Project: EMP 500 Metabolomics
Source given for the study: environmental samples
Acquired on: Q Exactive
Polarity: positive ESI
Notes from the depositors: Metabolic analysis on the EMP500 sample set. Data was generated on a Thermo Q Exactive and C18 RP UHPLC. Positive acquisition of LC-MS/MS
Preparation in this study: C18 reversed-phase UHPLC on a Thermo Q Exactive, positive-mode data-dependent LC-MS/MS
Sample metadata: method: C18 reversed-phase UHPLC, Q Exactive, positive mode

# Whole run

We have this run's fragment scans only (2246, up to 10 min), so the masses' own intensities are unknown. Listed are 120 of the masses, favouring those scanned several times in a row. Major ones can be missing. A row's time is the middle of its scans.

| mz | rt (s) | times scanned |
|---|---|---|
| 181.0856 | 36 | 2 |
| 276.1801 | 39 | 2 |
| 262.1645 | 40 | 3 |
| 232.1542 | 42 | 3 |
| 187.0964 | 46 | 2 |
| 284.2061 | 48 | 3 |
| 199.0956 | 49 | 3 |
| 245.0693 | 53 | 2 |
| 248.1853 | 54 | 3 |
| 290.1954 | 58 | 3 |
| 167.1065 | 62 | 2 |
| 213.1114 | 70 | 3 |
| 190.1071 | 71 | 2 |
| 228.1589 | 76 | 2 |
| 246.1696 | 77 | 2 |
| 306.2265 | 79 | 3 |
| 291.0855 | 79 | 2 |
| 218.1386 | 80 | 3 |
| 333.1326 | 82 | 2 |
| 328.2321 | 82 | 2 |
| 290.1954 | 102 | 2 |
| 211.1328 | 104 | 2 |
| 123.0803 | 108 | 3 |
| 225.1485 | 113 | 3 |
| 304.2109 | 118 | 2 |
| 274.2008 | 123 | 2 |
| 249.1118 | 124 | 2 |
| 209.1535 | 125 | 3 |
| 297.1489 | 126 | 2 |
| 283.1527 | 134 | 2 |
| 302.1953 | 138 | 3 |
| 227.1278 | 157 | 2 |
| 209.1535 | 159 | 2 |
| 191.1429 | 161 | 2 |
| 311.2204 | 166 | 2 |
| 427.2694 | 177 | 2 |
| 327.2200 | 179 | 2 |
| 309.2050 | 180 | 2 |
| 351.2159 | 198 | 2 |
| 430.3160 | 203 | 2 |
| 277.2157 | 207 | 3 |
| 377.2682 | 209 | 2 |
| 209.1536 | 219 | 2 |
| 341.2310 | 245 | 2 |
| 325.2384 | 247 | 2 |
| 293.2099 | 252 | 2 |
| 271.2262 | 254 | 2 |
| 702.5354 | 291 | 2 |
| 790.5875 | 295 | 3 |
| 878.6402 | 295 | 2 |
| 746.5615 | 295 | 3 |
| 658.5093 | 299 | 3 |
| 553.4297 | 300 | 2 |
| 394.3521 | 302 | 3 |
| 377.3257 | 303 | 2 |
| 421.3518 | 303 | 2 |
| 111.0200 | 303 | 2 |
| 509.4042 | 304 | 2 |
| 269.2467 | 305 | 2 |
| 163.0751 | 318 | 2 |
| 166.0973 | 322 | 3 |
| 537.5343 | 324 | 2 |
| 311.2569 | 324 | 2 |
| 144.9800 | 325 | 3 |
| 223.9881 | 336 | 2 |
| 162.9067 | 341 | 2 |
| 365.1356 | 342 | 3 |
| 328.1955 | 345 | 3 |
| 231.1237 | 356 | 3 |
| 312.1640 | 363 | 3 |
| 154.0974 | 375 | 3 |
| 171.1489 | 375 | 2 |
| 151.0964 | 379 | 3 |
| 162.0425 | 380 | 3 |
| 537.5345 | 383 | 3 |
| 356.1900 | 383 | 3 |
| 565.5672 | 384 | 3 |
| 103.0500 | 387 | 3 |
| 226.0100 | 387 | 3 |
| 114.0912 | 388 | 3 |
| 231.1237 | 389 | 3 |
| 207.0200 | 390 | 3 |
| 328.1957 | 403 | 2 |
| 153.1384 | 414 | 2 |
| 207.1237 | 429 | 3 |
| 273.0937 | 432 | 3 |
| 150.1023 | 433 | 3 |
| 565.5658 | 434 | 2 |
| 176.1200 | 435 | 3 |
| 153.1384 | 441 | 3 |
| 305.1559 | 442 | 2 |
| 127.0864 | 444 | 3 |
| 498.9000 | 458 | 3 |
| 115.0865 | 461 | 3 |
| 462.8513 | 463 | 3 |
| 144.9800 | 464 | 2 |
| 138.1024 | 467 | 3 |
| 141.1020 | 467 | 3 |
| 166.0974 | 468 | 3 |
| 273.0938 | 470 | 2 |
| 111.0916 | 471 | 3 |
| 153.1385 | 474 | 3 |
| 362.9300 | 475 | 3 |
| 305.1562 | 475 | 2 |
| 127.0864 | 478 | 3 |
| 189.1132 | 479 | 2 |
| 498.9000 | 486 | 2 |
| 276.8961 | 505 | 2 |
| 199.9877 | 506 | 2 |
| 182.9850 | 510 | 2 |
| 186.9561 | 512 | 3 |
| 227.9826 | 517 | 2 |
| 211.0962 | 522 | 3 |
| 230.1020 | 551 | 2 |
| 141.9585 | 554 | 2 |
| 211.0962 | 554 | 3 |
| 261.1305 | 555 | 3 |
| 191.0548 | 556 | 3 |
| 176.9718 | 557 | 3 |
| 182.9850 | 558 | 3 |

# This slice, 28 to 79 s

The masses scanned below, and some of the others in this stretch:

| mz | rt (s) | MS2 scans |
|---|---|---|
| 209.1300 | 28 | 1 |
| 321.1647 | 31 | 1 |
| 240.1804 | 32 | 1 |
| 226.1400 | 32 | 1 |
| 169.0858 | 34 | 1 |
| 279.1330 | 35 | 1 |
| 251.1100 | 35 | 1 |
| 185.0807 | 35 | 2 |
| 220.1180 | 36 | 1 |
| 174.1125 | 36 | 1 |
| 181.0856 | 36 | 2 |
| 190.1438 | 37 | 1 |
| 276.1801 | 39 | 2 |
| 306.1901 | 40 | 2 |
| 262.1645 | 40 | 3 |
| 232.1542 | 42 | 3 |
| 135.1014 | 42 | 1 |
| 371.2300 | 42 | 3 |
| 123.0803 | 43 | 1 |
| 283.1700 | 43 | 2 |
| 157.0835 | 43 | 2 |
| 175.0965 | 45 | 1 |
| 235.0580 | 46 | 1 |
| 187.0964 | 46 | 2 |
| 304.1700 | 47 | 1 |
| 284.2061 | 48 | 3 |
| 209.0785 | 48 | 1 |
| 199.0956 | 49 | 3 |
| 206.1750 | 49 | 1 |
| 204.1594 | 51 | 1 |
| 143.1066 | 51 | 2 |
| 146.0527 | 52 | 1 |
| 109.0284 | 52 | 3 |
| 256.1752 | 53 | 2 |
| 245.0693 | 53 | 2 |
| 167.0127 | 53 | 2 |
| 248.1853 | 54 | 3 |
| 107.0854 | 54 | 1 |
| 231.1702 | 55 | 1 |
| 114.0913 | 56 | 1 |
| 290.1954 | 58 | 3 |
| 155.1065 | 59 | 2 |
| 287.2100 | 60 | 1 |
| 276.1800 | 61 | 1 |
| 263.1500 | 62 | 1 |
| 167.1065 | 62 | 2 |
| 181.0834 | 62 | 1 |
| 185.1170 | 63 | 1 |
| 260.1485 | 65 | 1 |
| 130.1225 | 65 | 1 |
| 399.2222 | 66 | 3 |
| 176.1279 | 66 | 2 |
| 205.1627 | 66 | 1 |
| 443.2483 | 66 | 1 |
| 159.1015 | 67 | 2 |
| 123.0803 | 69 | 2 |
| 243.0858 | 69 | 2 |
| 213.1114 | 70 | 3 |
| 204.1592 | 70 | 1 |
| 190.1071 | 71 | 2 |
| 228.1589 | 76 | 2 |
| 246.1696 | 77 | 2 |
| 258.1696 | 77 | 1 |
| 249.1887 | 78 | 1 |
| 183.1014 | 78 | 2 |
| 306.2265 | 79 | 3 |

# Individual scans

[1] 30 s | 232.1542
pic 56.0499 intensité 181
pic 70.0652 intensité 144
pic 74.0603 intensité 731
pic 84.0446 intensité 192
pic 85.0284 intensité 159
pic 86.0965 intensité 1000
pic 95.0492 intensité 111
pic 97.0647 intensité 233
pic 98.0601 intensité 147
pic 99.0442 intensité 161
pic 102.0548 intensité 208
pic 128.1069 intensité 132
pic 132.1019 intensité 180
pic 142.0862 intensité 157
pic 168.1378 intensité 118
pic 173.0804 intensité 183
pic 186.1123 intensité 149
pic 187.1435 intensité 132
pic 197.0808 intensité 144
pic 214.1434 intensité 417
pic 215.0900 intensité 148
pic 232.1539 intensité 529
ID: Ion formula C11H22NO4+; adduct and structure open. Confidence 1.00. Class: Carboxylic acids and derivatives.
Peak assignments:
  232.1539 C11H22NO4+ precursor
  214.1434 C11H20NO3+ (loss of H2O)
  186.1123 C9H16NO3+ (loss of C2H6O)
  173.0804 C8H13O4+ (loss of C3H9N)
  168.1378 C10H18NO+ (loss of CH2O2 + H2O)
  142.0862 C7H12NO2+ (loss of C4H10O2)
  132.1019 C6H14NO2+
  128.1069 C7H14NO+
  102.0548 C4H8NO2+
  99.0442 C5H7O2+
  98.0601 C5H8NO+
  97.0647 C6H9O+
  95.0492 C6H7O+
  86.0965 C5H12N+
  85.0284 C4H5O2+
  84.0446 C4H6NO+
  74.0603 C3H8NO+
  70.0652 C4H8N+
  56.0499 C3H6N+

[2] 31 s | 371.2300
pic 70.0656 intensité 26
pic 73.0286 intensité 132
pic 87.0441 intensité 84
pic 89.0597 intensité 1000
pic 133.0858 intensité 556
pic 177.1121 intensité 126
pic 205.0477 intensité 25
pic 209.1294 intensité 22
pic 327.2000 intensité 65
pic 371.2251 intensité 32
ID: [M+H]+ of C16H34O9; probably Octaethylene glycol, OCCOCCOCCOCCOCCOCCOCCOCCO or a near isomer. Confidence 0.77.
Peak assignments:
  371.2251 C16H35O9+ precursor
  327.2000 C14H31O8+ (loss of C2H4O)
  177.1121 C8H17O4+
  133.0858 C6H13O3+
  89.0597 C4H9O2+
  87.0441 C4H7O2+
  73.0286 C3H5O2+
Ranked candidates for C16H34O9 [M+H]+:
  0.46 Octaethylene glycol, OCCOCCOCCOCCOCCOCCOCCOCCO
  0.54 something else

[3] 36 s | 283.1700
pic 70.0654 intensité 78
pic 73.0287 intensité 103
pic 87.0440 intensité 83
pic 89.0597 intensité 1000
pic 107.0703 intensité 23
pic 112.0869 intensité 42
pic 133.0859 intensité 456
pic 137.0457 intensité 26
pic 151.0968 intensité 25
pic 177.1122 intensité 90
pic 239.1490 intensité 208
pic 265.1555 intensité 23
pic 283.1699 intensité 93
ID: By mass alone: 89.0597 C4H9O2+, 87.0440 C4H7O2+, 73.0287 C3H5O2+, 70.0654 C4H8N+.

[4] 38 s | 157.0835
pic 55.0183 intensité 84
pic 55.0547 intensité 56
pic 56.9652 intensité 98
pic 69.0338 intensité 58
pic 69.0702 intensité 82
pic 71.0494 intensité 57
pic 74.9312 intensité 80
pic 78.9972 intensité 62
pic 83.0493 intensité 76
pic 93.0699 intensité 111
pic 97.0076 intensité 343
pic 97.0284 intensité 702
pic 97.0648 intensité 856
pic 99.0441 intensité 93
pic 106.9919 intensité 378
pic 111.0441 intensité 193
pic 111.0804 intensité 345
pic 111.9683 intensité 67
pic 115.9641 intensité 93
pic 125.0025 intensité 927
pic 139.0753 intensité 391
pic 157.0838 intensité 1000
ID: Tentative composition C6H14NaO3+. This scan alone may not settle the call.

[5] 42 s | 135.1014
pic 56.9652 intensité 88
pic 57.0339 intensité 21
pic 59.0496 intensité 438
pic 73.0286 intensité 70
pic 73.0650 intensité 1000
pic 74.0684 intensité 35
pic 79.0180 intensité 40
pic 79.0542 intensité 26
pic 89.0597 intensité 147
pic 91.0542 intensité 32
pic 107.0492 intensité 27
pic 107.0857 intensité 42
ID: [M+H]+ of C6H14O3, probably 2-(2-Ethoxyethoxy)ethanol, CCOCCOCCO. Confidence 0.78. Class: Organooxygen compounds.
Peak assignments:
  89.0597 C4H9O2+ (loss of C2H6O)
  73.0650 C4H9O+ (loss of C2H6O2)
  73.0286 C3H5O2+
  59.0496 C3H7O+ (loss of C3H8O2)
Ranked candidates for C6H14O3 [M+H]+:
  0.78 2-(2-Ethoxyethoxy)ethanol, CCOCCOCCO
  0.22 something else

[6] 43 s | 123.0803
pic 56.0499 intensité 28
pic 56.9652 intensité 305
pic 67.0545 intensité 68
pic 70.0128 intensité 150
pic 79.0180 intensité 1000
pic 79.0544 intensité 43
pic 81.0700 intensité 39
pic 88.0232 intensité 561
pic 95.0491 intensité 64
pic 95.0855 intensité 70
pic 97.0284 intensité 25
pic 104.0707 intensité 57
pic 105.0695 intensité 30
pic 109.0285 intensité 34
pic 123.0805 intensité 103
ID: C8H11O+; most likely C8H10O as [M+H]+. No structure assigned.

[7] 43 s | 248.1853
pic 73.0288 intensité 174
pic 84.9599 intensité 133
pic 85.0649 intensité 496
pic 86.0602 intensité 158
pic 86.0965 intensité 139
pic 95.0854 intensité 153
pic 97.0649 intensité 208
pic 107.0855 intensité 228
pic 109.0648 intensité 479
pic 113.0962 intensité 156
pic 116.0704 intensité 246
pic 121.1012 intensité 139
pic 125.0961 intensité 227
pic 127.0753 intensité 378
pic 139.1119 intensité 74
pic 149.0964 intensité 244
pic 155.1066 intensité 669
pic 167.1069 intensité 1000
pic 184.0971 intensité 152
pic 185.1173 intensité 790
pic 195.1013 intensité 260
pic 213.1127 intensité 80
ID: Tentative composition C12H26NO4+. Confidence 0.90.
Peak assignments:
  185.1173 C10H17O3+
  167.1069 C10H15O2+
  155.1066 C9H15O2+
  149.0964 C10H13O+
  139.1119 C9H15O+
  127.0753 C7H11O2+
  125.0961 C8H13O+
  121.1012 C9H13+
  113.0962 C7H13O+
  109.0648 C7H9O+
  107.0855 C8H11+
  97.0649 C6H9O+
  95.0854 C7H11+
  85.0649 C5H9O+
  73.0288 C3H5O2+

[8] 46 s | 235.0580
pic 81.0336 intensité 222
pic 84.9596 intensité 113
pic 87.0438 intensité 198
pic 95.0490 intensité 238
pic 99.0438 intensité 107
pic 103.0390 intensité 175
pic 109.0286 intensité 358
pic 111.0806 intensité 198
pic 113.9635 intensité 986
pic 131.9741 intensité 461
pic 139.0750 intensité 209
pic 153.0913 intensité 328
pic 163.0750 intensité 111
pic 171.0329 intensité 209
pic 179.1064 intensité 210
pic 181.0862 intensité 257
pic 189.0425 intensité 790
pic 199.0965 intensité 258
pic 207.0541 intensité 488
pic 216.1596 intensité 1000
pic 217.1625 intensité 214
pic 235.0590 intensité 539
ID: By mass alone: 109.0286 C6H5O2+, 103.0390 C4H7O3+, 87.0438 C4H7O2+.

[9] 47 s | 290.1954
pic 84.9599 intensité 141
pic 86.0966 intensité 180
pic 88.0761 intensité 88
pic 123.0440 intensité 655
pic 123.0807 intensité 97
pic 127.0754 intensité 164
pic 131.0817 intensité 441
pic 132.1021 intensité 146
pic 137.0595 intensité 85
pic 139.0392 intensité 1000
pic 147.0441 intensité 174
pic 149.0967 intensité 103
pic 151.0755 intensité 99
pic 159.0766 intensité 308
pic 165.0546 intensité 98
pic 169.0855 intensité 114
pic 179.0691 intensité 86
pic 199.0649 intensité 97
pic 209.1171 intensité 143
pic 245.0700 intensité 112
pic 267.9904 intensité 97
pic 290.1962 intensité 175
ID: By mass alone: 132.1021 C6H14NO2+, 88.0761 C4H10NO+, 86.0966 C5H12N+.

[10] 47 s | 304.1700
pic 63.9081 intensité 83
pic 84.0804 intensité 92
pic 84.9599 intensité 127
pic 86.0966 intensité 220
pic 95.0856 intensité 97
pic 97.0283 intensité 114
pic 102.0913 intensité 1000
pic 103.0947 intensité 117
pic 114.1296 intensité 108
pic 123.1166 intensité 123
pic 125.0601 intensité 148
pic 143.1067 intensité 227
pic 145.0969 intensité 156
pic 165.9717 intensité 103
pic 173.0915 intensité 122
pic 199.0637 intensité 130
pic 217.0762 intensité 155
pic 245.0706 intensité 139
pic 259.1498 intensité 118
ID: Neutral losses: CH3NO to 259.1498. By mass alone: 173.0915 C7H13N2O3+, 145.0969 C6H13N2O2+, 125.0601 C7H9O2+, 123.1166 C9H15+, 95.0856 C7H11+, 86.0966 C5H12N+, 84.0804 C5H10N+.

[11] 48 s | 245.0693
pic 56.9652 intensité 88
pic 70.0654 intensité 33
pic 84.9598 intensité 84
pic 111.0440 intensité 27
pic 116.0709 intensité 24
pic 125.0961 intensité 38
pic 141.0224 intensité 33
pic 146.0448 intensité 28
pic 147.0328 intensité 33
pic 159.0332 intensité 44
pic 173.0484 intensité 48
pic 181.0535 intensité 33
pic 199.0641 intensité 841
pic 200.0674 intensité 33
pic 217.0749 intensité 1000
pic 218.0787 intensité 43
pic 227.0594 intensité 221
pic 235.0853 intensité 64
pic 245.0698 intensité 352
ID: Likely metal adduct ion. Confidence 0.85.

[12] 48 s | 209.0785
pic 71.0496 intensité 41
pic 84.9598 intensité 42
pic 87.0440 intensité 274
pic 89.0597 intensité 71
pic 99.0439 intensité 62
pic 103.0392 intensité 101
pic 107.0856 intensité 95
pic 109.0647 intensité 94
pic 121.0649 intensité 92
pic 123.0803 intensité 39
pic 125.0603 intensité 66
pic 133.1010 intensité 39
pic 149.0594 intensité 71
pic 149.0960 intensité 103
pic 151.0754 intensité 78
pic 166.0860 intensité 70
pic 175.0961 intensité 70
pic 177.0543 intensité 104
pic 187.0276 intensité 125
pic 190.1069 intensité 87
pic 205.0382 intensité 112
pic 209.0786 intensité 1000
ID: By mass alone: 125.0603 C7H9O2+, 107.0856 C8H11+, 103.0392 C4H7O3+, 89.0597 C4H9O2+, 87.0440 C4H7O2+, 71.0496 C4H7O+.

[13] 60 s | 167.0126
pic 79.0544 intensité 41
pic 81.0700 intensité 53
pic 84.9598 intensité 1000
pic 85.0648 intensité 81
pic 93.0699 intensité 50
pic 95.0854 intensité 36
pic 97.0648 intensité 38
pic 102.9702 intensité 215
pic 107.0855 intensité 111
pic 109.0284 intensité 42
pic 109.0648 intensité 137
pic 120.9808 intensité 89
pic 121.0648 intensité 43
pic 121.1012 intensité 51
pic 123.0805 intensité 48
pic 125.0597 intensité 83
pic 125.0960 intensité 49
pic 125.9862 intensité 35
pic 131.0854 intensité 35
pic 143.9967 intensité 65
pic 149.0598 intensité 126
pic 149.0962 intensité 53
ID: Probably not a sample metabolite as such: calcium adduct ion, CaC5H7N2O2+. Confidence 0.54.

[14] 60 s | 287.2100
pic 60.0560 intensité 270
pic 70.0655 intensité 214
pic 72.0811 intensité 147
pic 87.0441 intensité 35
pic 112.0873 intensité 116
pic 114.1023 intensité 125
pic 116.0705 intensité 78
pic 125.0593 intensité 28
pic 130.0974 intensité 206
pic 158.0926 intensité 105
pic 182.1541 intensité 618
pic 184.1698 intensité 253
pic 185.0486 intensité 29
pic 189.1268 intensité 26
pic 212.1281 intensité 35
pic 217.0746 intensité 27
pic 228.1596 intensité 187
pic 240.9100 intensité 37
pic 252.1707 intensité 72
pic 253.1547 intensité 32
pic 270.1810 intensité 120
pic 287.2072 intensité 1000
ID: C13H27N4O3+; most likely C13H26N4O3 as [M+H]+. No structure assigned. Confidence 0.72.
Peak assignments:
  287.2072 C13H27N4O3+ precursor
  270.1810 C13H24N3O3+ (loss of NH3)
  252.1707 C13H22N3O2+ (loss of H2O + NH3)
  228.1596 C12H22NO3+ (loss of CH5N3)
  212.1281 C11H18NO3+ (loss of C2H9N3)
  184.1698 C11H22NO+
  182.1541 C11H20NO+
  158.0926 C6H12N3O2+
  130.0974 C5H12N3O+
  125.0593 C7H9O2+
  116.0705 C5H10NO2+
  114.1023 C5H12N3+
  112.0873 C5H10N3+
  87.0441 C4H7O2+
  72.0811 C4H10N+
  70.0655 C4H8N+

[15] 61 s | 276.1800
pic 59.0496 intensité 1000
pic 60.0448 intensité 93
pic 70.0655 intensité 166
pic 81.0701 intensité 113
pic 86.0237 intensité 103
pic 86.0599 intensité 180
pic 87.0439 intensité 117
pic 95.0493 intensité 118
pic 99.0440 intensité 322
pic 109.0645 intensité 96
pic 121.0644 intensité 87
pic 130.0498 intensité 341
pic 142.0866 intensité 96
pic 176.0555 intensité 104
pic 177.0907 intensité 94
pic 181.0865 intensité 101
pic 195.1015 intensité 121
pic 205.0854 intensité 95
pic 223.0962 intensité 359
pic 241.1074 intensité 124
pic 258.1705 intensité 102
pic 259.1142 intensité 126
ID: Tentative composition C13H26NO5+. Confidence 0.76.
Peak assignments:
  258.1705 C13H24NO4+ (loss of H2O)
  195.1015 C11H15O3+
  181.0865 C10H13O3+
  177.0907 C11H13O2+
  176.0555 C6H10NO5+
  142.0866 C7H12NO2+
  130.0498 C5H8NO3+
  121.0644 C8H9O+
  109.0645 C7H9O+
  99.0440 C5H7O2+
  95.0493 C6H7O+
  87.0439 C4H7O2+
  86.0599 C4H8NO+
  86.0237 C3H4NO2+
  81.0701 C6H9+
  70.0655 C4H8N+
  60.0448 C2H6NO+
  59.0496 C3H7O+

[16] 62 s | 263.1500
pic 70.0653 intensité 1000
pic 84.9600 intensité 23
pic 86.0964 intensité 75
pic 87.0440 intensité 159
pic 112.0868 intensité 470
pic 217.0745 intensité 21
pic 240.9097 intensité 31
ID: Tentative composition C13H19N4O2+. Another ion of the same compound would help confirm this. Confidence 0.81.
Peak assignments:
  112.0868 C5H10N3+
  87.0440 C4H7O2+
  86.0964 C5H12N+
  70.0653 C4H8N+

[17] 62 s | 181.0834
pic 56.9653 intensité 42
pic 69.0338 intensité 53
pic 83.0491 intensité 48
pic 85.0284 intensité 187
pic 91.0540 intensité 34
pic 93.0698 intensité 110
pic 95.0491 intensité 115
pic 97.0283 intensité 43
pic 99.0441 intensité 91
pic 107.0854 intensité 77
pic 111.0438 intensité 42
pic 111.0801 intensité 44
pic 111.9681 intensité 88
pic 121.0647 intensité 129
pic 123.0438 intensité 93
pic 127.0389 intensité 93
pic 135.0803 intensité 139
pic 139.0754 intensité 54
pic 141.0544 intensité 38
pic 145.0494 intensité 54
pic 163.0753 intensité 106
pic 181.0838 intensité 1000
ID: By mass alone: 85.0284 C4H5O2+, 69.0338 C4H5O+.

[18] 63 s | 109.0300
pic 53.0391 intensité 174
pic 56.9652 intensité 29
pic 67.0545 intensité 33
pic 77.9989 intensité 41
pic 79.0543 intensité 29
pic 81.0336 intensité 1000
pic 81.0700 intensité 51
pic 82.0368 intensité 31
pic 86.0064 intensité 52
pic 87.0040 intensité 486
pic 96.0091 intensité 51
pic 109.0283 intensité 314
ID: C6H5O2+; most likely C6H4O2 as [M+H]+. No structure assigned. Confidence 0.80.
Peak assignments:
  109.0283 C6H5O2+ precursor
  81.0336 C5H5O+ (loss of CO)
  53.0391 C4H5+ (loss of C2O2)
Ranked candidates for C6H4O2 [M+H]+:
  0.30 1,4-benzoquinone, O=C1C=CC(=O)C=C1
  0.07 1,2-Benzoquinone, O=C1C=CC=CC1=O
  0.04 7-oxabicyclo[2.2.1]hepta-3,5-dien-2-one, O=C1C=C2C=CC1O2
  0.59 something else

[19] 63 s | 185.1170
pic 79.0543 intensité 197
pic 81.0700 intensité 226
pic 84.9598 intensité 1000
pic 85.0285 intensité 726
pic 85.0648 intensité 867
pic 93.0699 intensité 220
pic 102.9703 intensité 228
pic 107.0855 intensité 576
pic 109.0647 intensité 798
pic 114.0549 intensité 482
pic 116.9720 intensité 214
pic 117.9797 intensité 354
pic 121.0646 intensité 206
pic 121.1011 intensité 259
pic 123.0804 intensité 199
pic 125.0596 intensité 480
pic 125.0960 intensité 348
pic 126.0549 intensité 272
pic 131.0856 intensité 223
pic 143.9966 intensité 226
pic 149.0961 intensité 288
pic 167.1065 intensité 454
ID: C10H17O3+; most likely C10H16O3 as [M+H]+. No structure assigned. Confidence 0.83.
Peak assignments:
  167.1065 C10H15O2+ (loss of H2O)
  149.0961 C10H13O+ (loss of 2 H2O)
  131.0856 C10H11+ (loss of 3 H2O)
  125.0960 C8H13O+ (loss of C2H4O2)
  125.0596 C7H9O2+ (loss of C3H8O)
  123.0804 C8H11O+ (loss of C2H6O2)
  121.1011 C9H13+ (loss of CH2O2 + H2O)
  121.0646 C8H9O+
  109.0647 C7H9O+ (loss of C3H8O2)
  107.0855 C8H11+ (loss of C2H6O3)
  93.0699 C7H9+ (loss of C3H8O3)
  85.0648 C5H9O+
  85.0285 C4H5O2+
  81.0700 C6H9+
  79.0543 C6H7+

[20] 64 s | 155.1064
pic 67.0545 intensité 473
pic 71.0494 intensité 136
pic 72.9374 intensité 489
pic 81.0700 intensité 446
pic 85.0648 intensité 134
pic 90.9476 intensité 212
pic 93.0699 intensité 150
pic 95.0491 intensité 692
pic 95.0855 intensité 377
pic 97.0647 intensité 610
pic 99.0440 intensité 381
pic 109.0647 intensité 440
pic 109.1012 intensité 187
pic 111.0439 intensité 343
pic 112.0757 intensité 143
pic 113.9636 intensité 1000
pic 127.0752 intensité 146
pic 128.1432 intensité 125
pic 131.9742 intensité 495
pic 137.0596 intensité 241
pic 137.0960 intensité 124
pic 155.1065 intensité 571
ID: C9H15O2+; most likely C9H14O2 as [M+H]+. No structure assigned. Confidence 0.89.
Peak assignments:
  155.1065 C9H15O2+ precursor
  137.0960 C9H13O+ (loss of H2O)
  127.0752 C7H11O2+ (loss of C2H4)
  111.0439 C6H7O2+ (loss of C3H8)
  109.1012 C8H13+ (loss of CH2O2)
  109.0647 C7H9O+ (loss of C2H6O)
  99.0440 C5H7O2+ (loss of C4H8)
  97.0647 C6H9O+ (loss of C3H6O)
  95.0855 C7H11+ (loss of C2H4O2)
  95.0491 C6H7O+ (loss of C3H8O)
  93.0699 C7H9+ (loss of C2H6O2)
  85.0648 C5H9O+ (loss of C4H6O)
  81.0700 C6H9+ (loss of C3H6O2)
  71.0494 C4H7O+ (loss of C5H8O)
  67.0545 C5H7+ (loss of C4H8O2)

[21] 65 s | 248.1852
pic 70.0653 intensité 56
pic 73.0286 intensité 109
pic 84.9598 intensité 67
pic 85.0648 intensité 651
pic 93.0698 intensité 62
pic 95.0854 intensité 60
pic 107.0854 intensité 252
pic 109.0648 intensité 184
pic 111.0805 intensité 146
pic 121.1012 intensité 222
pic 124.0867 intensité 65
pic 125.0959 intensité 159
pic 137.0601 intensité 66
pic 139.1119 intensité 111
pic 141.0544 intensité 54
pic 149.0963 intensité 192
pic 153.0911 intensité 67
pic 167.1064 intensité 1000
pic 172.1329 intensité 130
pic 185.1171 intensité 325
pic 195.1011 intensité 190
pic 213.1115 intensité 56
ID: C12H26NO4+; most likely C12H22O4 as [M+NH4]+. No structure assigned. Confidence 0.82.
Peak assignments:
  185.1171 C10H17O3+
  172.1329 C9H18NO2+ (loss of C3H8O2)
  167.1064 C10H15O2+
  153.0911 C9H13O2+
  149.0963 C10H13O+
  139.1119 C9H15O+
  125.0959 C8H13O+
  121.1012 C9H13+
  111.0805 C7H11O+
  109.0648 C7H9O+
  107.0854 C8H11+
  95.0854 C7H11+
  93.0698 C7H9+
  85.0648 C5H9O+
  73.0286 C3H5O2+

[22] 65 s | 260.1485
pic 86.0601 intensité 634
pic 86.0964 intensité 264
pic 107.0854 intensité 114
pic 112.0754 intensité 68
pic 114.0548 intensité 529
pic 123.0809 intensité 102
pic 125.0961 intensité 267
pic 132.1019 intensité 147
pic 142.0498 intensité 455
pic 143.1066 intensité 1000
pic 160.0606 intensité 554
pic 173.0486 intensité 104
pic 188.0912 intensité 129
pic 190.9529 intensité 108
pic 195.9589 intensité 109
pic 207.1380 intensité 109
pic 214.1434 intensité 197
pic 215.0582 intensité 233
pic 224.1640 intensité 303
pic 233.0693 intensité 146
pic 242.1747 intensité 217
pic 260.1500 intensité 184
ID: Tentative composition C12H22NO5+. Confidence 0.66.
Peak assignments:
  260.1500 C12H22NO5+ precursor
  214.1434 C11H20NO3+ (loss of CH2O2)
  188.0912 C8H14NO4+ (loss of C4H8O)
  160.0606 C6H10NO4+
  143.1066 C8H15O2+
  142.0498 C6H8NO3+
  132.1019 C6H14NO2+
  125.0961 C8H13O+
  123.0809 C8H11O+
  114.0548 C5H8NO2+
  112.0754 C6H10NO+
  107.0854 C8H11+
  86.0964 C5H12N+
  86.0601 C4H8NO+

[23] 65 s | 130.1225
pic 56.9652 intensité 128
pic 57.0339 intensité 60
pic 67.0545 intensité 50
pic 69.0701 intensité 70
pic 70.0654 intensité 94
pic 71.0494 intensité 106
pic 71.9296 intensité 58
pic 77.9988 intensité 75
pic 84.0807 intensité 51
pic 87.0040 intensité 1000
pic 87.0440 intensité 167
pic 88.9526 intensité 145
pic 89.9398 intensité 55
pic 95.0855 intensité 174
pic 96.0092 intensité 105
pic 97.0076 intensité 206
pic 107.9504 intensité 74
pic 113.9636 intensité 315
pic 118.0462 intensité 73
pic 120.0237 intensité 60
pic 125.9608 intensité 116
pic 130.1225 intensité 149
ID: Ion formula C7H16NO+; adduct and structure open. Some main peaks are unassigned, so the spectrum may be mixed.

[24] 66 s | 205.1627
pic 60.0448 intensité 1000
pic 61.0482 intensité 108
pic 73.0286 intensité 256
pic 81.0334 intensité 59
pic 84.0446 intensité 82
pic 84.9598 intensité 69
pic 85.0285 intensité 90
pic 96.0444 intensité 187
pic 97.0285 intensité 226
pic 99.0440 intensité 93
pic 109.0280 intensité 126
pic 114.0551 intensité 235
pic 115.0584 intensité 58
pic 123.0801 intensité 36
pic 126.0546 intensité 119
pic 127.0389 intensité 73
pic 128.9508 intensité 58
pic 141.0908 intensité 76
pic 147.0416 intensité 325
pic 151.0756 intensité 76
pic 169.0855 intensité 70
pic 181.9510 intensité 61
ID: Tentative composition C10H22NO3+. What was isolated is the M+1 isotope of that ion. Confidence 0.86.

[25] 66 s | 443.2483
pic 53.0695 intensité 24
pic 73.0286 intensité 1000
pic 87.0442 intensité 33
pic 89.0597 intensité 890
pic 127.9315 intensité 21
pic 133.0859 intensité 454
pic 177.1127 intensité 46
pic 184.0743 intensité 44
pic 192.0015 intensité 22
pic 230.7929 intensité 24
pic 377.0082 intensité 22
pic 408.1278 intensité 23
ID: C19H39O11+; most likely C19H38O11 as [M+H]+. No structure assigned. Confidence 0.76.
Peak assignments:
  177.1127 C8H17O4+
  133.0859 C6H13O3+
  89.0597 C4H9O2+
  73.0286 C3H5O2+
Ranked candidates for C19H38O11 [M+H]+:
  0.17 O=COCCOCCOCCOCCOCCOCCOCCOCCOCCO (in silico)
  0.05 O=C(O)CCOCCOCCOCCOCCOCCOCCOCCOCCO
  0.78 something else

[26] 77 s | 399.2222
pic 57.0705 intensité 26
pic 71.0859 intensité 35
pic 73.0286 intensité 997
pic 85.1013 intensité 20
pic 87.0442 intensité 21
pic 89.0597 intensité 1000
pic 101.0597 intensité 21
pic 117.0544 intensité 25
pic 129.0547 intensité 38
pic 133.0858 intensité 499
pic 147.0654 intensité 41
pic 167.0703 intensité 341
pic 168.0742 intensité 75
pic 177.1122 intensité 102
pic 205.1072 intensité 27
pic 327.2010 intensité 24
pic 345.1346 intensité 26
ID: C17H35O10+; most likely C17H34O10 as [M+H]+. No structure assigned. Confidence 0.92.
Peak assignments:
  177.1122 C8H17O4+
  167.0703 C9H11O3+
  147.0654 C6H11O4+
  133.0858 C6H13O3+
  89.0597 C4H9O2+
  73.0286 C3H5O2+
Ranked candidates for C17H34O10 [M+H]+:
  0.17 O=COCCOCCOCCOCCOCCOCCOCCOCCO (in silico)
  0.15 O=C(O)CCOCCOCCOCCOCCOCCOCCOCCO
  0.68 something else

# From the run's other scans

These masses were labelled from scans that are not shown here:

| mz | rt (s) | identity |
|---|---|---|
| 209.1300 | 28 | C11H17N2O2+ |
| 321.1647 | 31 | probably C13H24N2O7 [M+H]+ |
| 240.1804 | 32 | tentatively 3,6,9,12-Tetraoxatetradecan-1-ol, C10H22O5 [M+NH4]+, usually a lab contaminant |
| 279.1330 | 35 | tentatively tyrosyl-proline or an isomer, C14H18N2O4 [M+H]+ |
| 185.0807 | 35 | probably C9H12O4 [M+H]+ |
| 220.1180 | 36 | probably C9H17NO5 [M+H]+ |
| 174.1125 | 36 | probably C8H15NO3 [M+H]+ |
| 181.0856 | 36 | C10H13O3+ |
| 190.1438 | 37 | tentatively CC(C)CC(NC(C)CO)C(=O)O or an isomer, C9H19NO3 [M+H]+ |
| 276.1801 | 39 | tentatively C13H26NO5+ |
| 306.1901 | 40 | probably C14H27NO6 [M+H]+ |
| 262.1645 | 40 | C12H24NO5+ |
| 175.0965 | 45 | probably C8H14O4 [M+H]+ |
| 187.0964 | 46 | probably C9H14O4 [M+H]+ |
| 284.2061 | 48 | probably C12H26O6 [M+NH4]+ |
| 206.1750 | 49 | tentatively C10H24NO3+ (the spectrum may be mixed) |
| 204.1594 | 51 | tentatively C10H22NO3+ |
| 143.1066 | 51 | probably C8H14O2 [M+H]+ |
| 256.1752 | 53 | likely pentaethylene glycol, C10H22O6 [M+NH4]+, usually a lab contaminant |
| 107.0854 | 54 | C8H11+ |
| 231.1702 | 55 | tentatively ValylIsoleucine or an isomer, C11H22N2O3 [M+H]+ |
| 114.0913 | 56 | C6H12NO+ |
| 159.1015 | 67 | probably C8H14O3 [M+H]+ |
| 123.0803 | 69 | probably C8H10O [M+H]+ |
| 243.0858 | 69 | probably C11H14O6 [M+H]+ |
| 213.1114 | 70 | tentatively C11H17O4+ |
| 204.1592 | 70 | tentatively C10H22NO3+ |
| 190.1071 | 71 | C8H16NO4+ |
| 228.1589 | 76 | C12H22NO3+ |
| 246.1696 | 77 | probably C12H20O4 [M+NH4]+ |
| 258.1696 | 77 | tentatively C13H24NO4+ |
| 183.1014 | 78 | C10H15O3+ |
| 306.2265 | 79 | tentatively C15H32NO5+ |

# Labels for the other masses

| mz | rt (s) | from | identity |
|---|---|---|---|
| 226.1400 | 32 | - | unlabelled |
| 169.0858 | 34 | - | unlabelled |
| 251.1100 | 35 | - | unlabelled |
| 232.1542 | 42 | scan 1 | C11H22NO4+ |
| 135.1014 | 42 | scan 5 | likely 2-(2-Ethoxyethoxy)ethanol, C6H14O3 [M+H]+, usually a lab contaminant |
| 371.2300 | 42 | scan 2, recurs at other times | likely Octaethylene glycol or an isomer, C16H34O9 [M+H]+, usually a lab contaminant (perhaps background, or a peak's tail) |
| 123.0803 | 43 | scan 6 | probably C8H10O [M+H]+ |
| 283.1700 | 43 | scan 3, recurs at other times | unlabelled (perhaps background, or a peak's tail) |
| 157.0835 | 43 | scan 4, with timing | probably [M+Na]+ of the molecule that gives 135.1014 (likely 2-(2-Ethoxyethoxy)ethanol), usually a lab contaminant |
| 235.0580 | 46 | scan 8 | unlabelled |
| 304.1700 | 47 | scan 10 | unlabelled |
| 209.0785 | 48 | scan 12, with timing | probably [M+Na]+ of the molecule that gives 187.0964 (C9H14O4) |
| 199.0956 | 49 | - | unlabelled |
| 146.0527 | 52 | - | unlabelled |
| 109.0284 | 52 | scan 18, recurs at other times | probably C6H4O2 [M+H]+ (perhaps background, or a peak's tail) |
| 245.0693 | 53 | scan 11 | probably a metal adduct ion |
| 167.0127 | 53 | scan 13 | probably a calcium adduct ion |
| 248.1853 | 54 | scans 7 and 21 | probably C12H22O4 [M+NH4]+ |
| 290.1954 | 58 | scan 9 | unlabelled |
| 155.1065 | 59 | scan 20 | probably C9H14O2 [M+H]+ |
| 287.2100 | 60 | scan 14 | probably C13H26N4O3 [M+H]+ |
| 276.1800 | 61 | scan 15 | tentatively C13H26NO5+ |
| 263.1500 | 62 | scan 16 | tentatively C13H19N4O2+ |
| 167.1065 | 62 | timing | probably [M+H-H2O]+ of the molecule that gives 185.1170 (C10H16O3) |
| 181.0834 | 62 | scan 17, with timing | probably [M+Na]+ of the molecule that gives 159.1015 (C8H14O3) |
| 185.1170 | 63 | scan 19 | probably C10H16O3 [M+H]+ |
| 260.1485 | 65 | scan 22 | tentatively C12H22NO5+ |
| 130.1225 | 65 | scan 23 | probably C7H16NO+ (the spectrum may be mixed) |
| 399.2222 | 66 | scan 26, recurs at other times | probably C17H34O10 [M+H]+ (perhaps background, or a peak's tail) |
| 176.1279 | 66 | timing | probably [M+NH4]+ of the molecule that gives 159.1015 (C8H14O3) |
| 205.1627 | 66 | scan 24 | perhaps an isotope peak of C10H22NO3+ |
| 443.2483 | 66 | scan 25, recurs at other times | probably C19H38O11 [M+H]+ (perhaps background, or a peak's tail) |
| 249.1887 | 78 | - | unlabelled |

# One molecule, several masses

- At 42 s, 2 masses probably come from one molecule, likely 2-(2-Ethoxyethoxy)ethanol (C6H14O3), usually a lab contaminant: 135.1014 [M+H]+ and 157.0835 [M+Na]+.
- At 46 s, 2 masses probably come from one molecule, C9H14O4: 187.0964 [M+H]+ and 209.0785 [M+Na]+.
- At 63 s, 2 masses probably come from one molecule, C10H16O3: 185.1170 [M+H]+ and 167.1065 [M+H-H2O]+.
- At 67 s, 3 masses probably come from one molecule, C8H14O3: 159.1015 [M+H]+, 181.0834 [M+Na]+ and 176.1279 [M+NH4]+.